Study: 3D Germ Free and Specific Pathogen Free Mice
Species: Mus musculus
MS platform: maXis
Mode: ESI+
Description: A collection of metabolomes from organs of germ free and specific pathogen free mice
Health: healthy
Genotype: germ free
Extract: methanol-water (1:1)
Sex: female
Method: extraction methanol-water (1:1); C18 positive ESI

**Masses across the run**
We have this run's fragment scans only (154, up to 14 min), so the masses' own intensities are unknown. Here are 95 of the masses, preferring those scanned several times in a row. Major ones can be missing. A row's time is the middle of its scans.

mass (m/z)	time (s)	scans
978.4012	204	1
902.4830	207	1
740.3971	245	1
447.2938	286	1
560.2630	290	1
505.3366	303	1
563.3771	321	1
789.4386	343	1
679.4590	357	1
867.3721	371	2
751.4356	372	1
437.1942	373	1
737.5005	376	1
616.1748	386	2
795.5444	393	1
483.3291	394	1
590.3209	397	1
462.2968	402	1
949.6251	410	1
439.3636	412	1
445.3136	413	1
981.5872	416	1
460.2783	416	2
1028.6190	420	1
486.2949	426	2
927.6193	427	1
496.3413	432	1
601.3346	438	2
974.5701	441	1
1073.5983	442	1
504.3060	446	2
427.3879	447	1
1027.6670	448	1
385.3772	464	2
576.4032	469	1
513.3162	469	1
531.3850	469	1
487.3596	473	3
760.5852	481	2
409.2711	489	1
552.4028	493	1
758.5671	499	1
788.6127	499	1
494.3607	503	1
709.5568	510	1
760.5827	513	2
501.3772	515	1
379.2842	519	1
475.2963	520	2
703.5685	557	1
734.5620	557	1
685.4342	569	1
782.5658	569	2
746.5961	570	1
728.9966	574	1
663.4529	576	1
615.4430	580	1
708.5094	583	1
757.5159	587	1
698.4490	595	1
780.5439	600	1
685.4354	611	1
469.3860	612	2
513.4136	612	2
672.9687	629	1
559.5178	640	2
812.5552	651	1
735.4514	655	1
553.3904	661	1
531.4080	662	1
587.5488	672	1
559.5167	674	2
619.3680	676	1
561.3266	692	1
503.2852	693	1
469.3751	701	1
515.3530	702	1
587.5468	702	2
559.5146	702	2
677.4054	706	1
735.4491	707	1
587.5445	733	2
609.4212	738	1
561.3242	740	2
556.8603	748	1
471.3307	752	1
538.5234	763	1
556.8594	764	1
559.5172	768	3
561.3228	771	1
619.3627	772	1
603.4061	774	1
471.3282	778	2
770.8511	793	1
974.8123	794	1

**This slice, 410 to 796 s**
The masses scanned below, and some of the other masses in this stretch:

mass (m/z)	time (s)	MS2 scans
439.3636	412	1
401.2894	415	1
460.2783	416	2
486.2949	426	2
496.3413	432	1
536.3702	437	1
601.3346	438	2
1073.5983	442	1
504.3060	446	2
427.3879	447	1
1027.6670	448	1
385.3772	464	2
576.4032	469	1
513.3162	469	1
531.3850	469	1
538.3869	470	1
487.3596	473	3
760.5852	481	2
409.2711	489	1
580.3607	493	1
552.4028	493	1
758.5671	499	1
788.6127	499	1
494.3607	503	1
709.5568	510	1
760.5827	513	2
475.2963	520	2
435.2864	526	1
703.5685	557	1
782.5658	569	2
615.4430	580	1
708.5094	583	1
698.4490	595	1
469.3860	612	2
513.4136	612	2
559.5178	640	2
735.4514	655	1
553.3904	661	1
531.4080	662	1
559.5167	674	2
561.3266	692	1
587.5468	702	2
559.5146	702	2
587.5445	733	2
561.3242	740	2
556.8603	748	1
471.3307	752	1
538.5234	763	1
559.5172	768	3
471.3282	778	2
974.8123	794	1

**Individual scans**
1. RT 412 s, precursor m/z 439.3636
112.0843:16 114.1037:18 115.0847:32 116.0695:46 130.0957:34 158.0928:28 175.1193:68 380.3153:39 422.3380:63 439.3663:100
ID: Level 3: C24H46N4O3 | [M+H]+ | FA 18:1 amide of arginine or isomer.
Assigned peaks:
  158.0928 C6H12N3O2+
  175.1193 C6H15N4O2+
  380.3153 C23H42NO3+ loss of CH5N3
  422.3380 C24H44N3O3+ loss of NH3
  439.3663 C24H47N4O3+ precursor

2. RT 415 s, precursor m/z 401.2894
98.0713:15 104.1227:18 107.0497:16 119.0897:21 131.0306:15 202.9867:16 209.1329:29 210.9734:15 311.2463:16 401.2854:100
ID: Fragments with one fitting formula: 107.0497 C7H7O+.

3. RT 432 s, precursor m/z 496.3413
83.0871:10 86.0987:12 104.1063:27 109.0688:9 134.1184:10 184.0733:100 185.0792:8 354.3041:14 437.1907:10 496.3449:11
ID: Lipid: LPC 16:0 (C24H50NO7P, [M+H]+). The spectrum gives chain length, not branching or attachment site.
Assigned peaks:
  104.1063 C5H14NO+
  134.1184 C6H16NO2+
  184.0733 C5H15NO4P+
  496.3449 C24H51NO7P+ precursor

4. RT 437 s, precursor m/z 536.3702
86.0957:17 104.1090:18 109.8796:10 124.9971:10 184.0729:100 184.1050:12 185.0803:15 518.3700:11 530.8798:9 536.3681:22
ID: Probably LPC 19:1, C27H54NO7P, as [M+H]+.
Assigned peaks:
  86.0957 C5H12N+
  184.0729 C5H15NO4P+
  185.0803 C9H13O4+
  536.3681 C27H55NO7P+ precursor

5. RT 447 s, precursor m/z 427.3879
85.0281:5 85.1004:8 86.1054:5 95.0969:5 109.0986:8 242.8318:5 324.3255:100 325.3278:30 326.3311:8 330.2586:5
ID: Ion C25H51N2O3+, likely [M+H]+ of C25H50N2O3; structure open.
Chance of each structure for C25H50N2O3 [M+H]+:
  0.38 carboxymethyl-dimethyl-[3-(octadecanoylamino)propyl]azanium, CCCCCCCCCCCCCCCCCC(=O)NCCC[N+](C)(C)CC(=O)[O-]
  0.05 CC(C)CCCCCCCCCCCCCCC(=O)NCCC[N+](C)(C)CC(=O)[O-]
  0.57 not listed
Assigned peaks:
  85.0281 C4H5O2+
  85.1004 C6H13+
  324.3255 C21H42NO+

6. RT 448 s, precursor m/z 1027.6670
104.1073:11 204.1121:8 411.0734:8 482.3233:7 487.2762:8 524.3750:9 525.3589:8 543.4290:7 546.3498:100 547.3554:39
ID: Fragments with one fitting formula: 104.1073 C5H14NO+.

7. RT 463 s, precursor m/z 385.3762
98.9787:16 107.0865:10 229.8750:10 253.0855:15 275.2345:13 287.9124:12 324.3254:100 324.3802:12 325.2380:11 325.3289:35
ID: Ion formula probably C23H49N2O2+. A better scan would help confirm this.

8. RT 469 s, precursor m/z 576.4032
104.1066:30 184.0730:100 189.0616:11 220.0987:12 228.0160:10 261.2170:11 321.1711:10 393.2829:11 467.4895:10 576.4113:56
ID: Lipid: LPC 22:2 (C30H58NO7P, [M+H]+).
Assigned peaks:
  104.1066 C5H14NO+
  184.0730 C5H15NO4P+

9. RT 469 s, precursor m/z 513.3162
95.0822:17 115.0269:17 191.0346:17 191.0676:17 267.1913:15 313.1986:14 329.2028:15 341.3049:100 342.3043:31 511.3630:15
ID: The ion is C24H50O9P+. A better scan would help confirm this.

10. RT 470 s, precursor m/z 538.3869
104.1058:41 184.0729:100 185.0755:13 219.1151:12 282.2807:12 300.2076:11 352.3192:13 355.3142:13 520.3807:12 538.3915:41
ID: Lipid: LPC 19:0 (C27H56NO7P, [M+H]+).
Assigned peaks:
  184.0729 C5H15NO4P+
  219.1151 C10H20O3P+
  282.2807 C18H36NO+
  352.3192 C22H42NO2+
  538.3915 C27H57NO7P+ precursor

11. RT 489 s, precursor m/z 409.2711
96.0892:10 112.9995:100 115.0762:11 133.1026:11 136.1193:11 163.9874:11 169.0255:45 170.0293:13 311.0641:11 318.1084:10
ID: Formula candidates: C20H42O6P+ 0.16. Fragments with one fitting formula: 115.0762 C6H11O2+.

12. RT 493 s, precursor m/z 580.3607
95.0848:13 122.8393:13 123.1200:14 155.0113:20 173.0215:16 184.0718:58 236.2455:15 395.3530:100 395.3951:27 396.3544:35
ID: Tentatively the lipid LPS 22:1 (C28H54NO9P, [M+H]+).

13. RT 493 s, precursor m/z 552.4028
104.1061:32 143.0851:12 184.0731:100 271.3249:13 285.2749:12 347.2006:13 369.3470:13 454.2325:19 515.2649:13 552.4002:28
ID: [M+H]+ of LPC 20:0, C28H58NO7P (rule-based lipid annotation). The spectrum gives chain length, not branching or attachment site.
Assigned peaks:
  104.1061 C5H14NO+
  143.0851 C11H11+
  184.0731 C5H15NO4P+
  552.4002 C28H59NO7P+ precursor

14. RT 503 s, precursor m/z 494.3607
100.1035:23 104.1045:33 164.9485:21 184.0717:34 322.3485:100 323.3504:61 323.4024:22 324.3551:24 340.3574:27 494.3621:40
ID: Ion formula probably C25H53NO6P+.

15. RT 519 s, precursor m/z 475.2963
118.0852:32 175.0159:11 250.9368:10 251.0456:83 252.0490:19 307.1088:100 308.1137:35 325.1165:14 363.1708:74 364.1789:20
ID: Ion C28H44O4P+, likely [M+H]+ of C28H43O4P; structure open.
Chance of each structure for C28H43O4P [M+H]+:
  0.33 CC(C)(C)CC(C)(C)c1ccc(OP(=O)(O)Oc2ccc(C(C)(C)CC(C)(C)C)cc2)cc1
  0.11 bis(2,4-ditert-butylphenyl) hydrogen phosphate, CC(C)(C)c1ccc(OP(=O)(O)Oc2ccc(C(C)(C)C)cc2C(C)(C)C)c(C(C)(C)C)c1
  0.04 bis(4-tert-butylphenyl) 2-ethylhexyl phosphate, CCCCC(CC)COP(=O)(Oc1ccc(C(C)(C)C)cc1)Oc1ccc(C(C)(C)C)cc1
  0.04 bis(4-octylphenyl) hydrogen phosphate, CCCCCCCCc1ccc(OP(=O)(O)Oc2ccc(CCCCCCCC)cc2)cc1
  0.04 2-hexyldecyl diphenyl phosphate, CCCCCCCCC(CCCCCC)COP(=O)(Oc1ccccc1)Oc1ccccc1
  0.44 not listed
Assigned peaks:
  175.0159 C6H8O4P+
  251.0456 C12H12O4P+
  307.1088 C16H20O4P+
  363.1708 C20H28O4P+
  364.1789 C20H29O4P+•

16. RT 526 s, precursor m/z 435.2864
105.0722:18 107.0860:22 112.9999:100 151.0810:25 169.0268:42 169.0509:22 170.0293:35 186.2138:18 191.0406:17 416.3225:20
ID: Ion formula probably C22H44O6P+. Much of the strong signal is not assigned to this ion.

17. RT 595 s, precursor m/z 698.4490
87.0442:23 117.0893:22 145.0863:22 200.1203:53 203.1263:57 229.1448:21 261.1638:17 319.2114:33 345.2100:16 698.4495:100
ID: Fragments with one fitting formula: 145.0863 C7H13O3+, 87.0442 C4H7O2+.

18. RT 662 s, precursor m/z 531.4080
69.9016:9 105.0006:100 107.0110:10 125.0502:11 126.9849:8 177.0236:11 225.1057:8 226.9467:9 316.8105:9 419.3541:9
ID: Ion formula probably C30H59O5S+. Class: Carboxylic acids and derivatives.
Chance of each structure for C30H58O5S [M+H]+:
  0.38 Didodecyl 3,3'-sulphinylbispropionate, CCCCCCCCCCCCOC(=O)CC[S+]([O-])CCC(=O)OCCCCCCCCCCCC
  0.03 CCCCCCCCCCCCOC(=O)CCSCC(O)C(=O)OCCCCCCCCCCCC
  0.59 not listed
Assigned peaks:
  105.0006 C3H5O2S+
  126.9849 C5H3O2S+

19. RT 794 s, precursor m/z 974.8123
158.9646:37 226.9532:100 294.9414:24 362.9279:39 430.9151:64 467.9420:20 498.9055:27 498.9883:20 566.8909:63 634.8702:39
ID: Ion formula probably C63H108NO6+. Much of the strong signal is not assigned to this ion.

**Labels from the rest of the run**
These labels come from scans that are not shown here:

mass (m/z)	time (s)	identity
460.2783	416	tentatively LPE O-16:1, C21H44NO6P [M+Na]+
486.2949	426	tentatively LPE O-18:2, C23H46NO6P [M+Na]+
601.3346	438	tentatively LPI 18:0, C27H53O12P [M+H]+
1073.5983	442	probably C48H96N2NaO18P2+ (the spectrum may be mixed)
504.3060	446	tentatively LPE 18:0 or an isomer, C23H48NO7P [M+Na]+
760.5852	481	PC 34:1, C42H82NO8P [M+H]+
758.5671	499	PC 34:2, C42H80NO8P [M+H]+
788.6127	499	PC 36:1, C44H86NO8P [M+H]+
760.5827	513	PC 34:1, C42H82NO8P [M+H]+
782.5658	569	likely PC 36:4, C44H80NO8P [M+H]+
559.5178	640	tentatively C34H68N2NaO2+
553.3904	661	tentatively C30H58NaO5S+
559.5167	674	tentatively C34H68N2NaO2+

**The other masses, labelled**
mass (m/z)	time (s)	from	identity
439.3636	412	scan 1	tentatively FA 18:1 amide of arginine or an isomer, C24H46N4O3 [M+H]+
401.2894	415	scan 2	unlabelled
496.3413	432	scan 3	LPC 16:0, C24H50NO7P [M+H]+
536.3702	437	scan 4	likely LPC 19:1, C27H54NO7P [M+H]+
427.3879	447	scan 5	probably C25H50N2O3 [M+H]+
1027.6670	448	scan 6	unlabelled
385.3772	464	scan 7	tentatively C23H49N2O2+
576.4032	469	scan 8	LPC 22:2, C30H58NO7P [M+H]+
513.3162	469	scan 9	probably C24H50O9P+
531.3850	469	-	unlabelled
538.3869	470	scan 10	LPC 19:0, C27H56NO7P [M+H]+
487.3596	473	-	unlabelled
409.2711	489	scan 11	unlabelled
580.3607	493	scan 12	tentatively LPS 22:1, C28H54NO9P [M+H]+
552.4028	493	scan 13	LPC 20:0, C28H58NO7P [M+H]+
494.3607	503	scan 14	tentatively C25H53NO6P+
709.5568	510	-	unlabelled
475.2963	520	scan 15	probably C28H43O4P [M+H]+
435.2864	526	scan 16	tentatively C22H44O6P+ (the spectrum may be mixed)
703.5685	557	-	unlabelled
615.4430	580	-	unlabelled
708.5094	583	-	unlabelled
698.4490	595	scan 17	unlabelled
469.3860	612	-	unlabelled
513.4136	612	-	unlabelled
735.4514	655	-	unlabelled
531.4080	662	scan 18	tentatively C30H59O5S+
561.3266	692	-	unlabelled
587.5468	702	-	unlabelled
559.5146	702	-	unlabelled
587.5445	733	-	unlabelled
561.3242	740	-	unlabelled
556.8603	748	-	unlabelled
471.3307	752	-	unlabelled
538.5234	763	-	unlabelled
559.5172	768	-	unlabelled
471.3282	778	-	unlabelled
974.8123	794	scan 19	tentatively C63H108NO6+ (the spectrum may be mixed)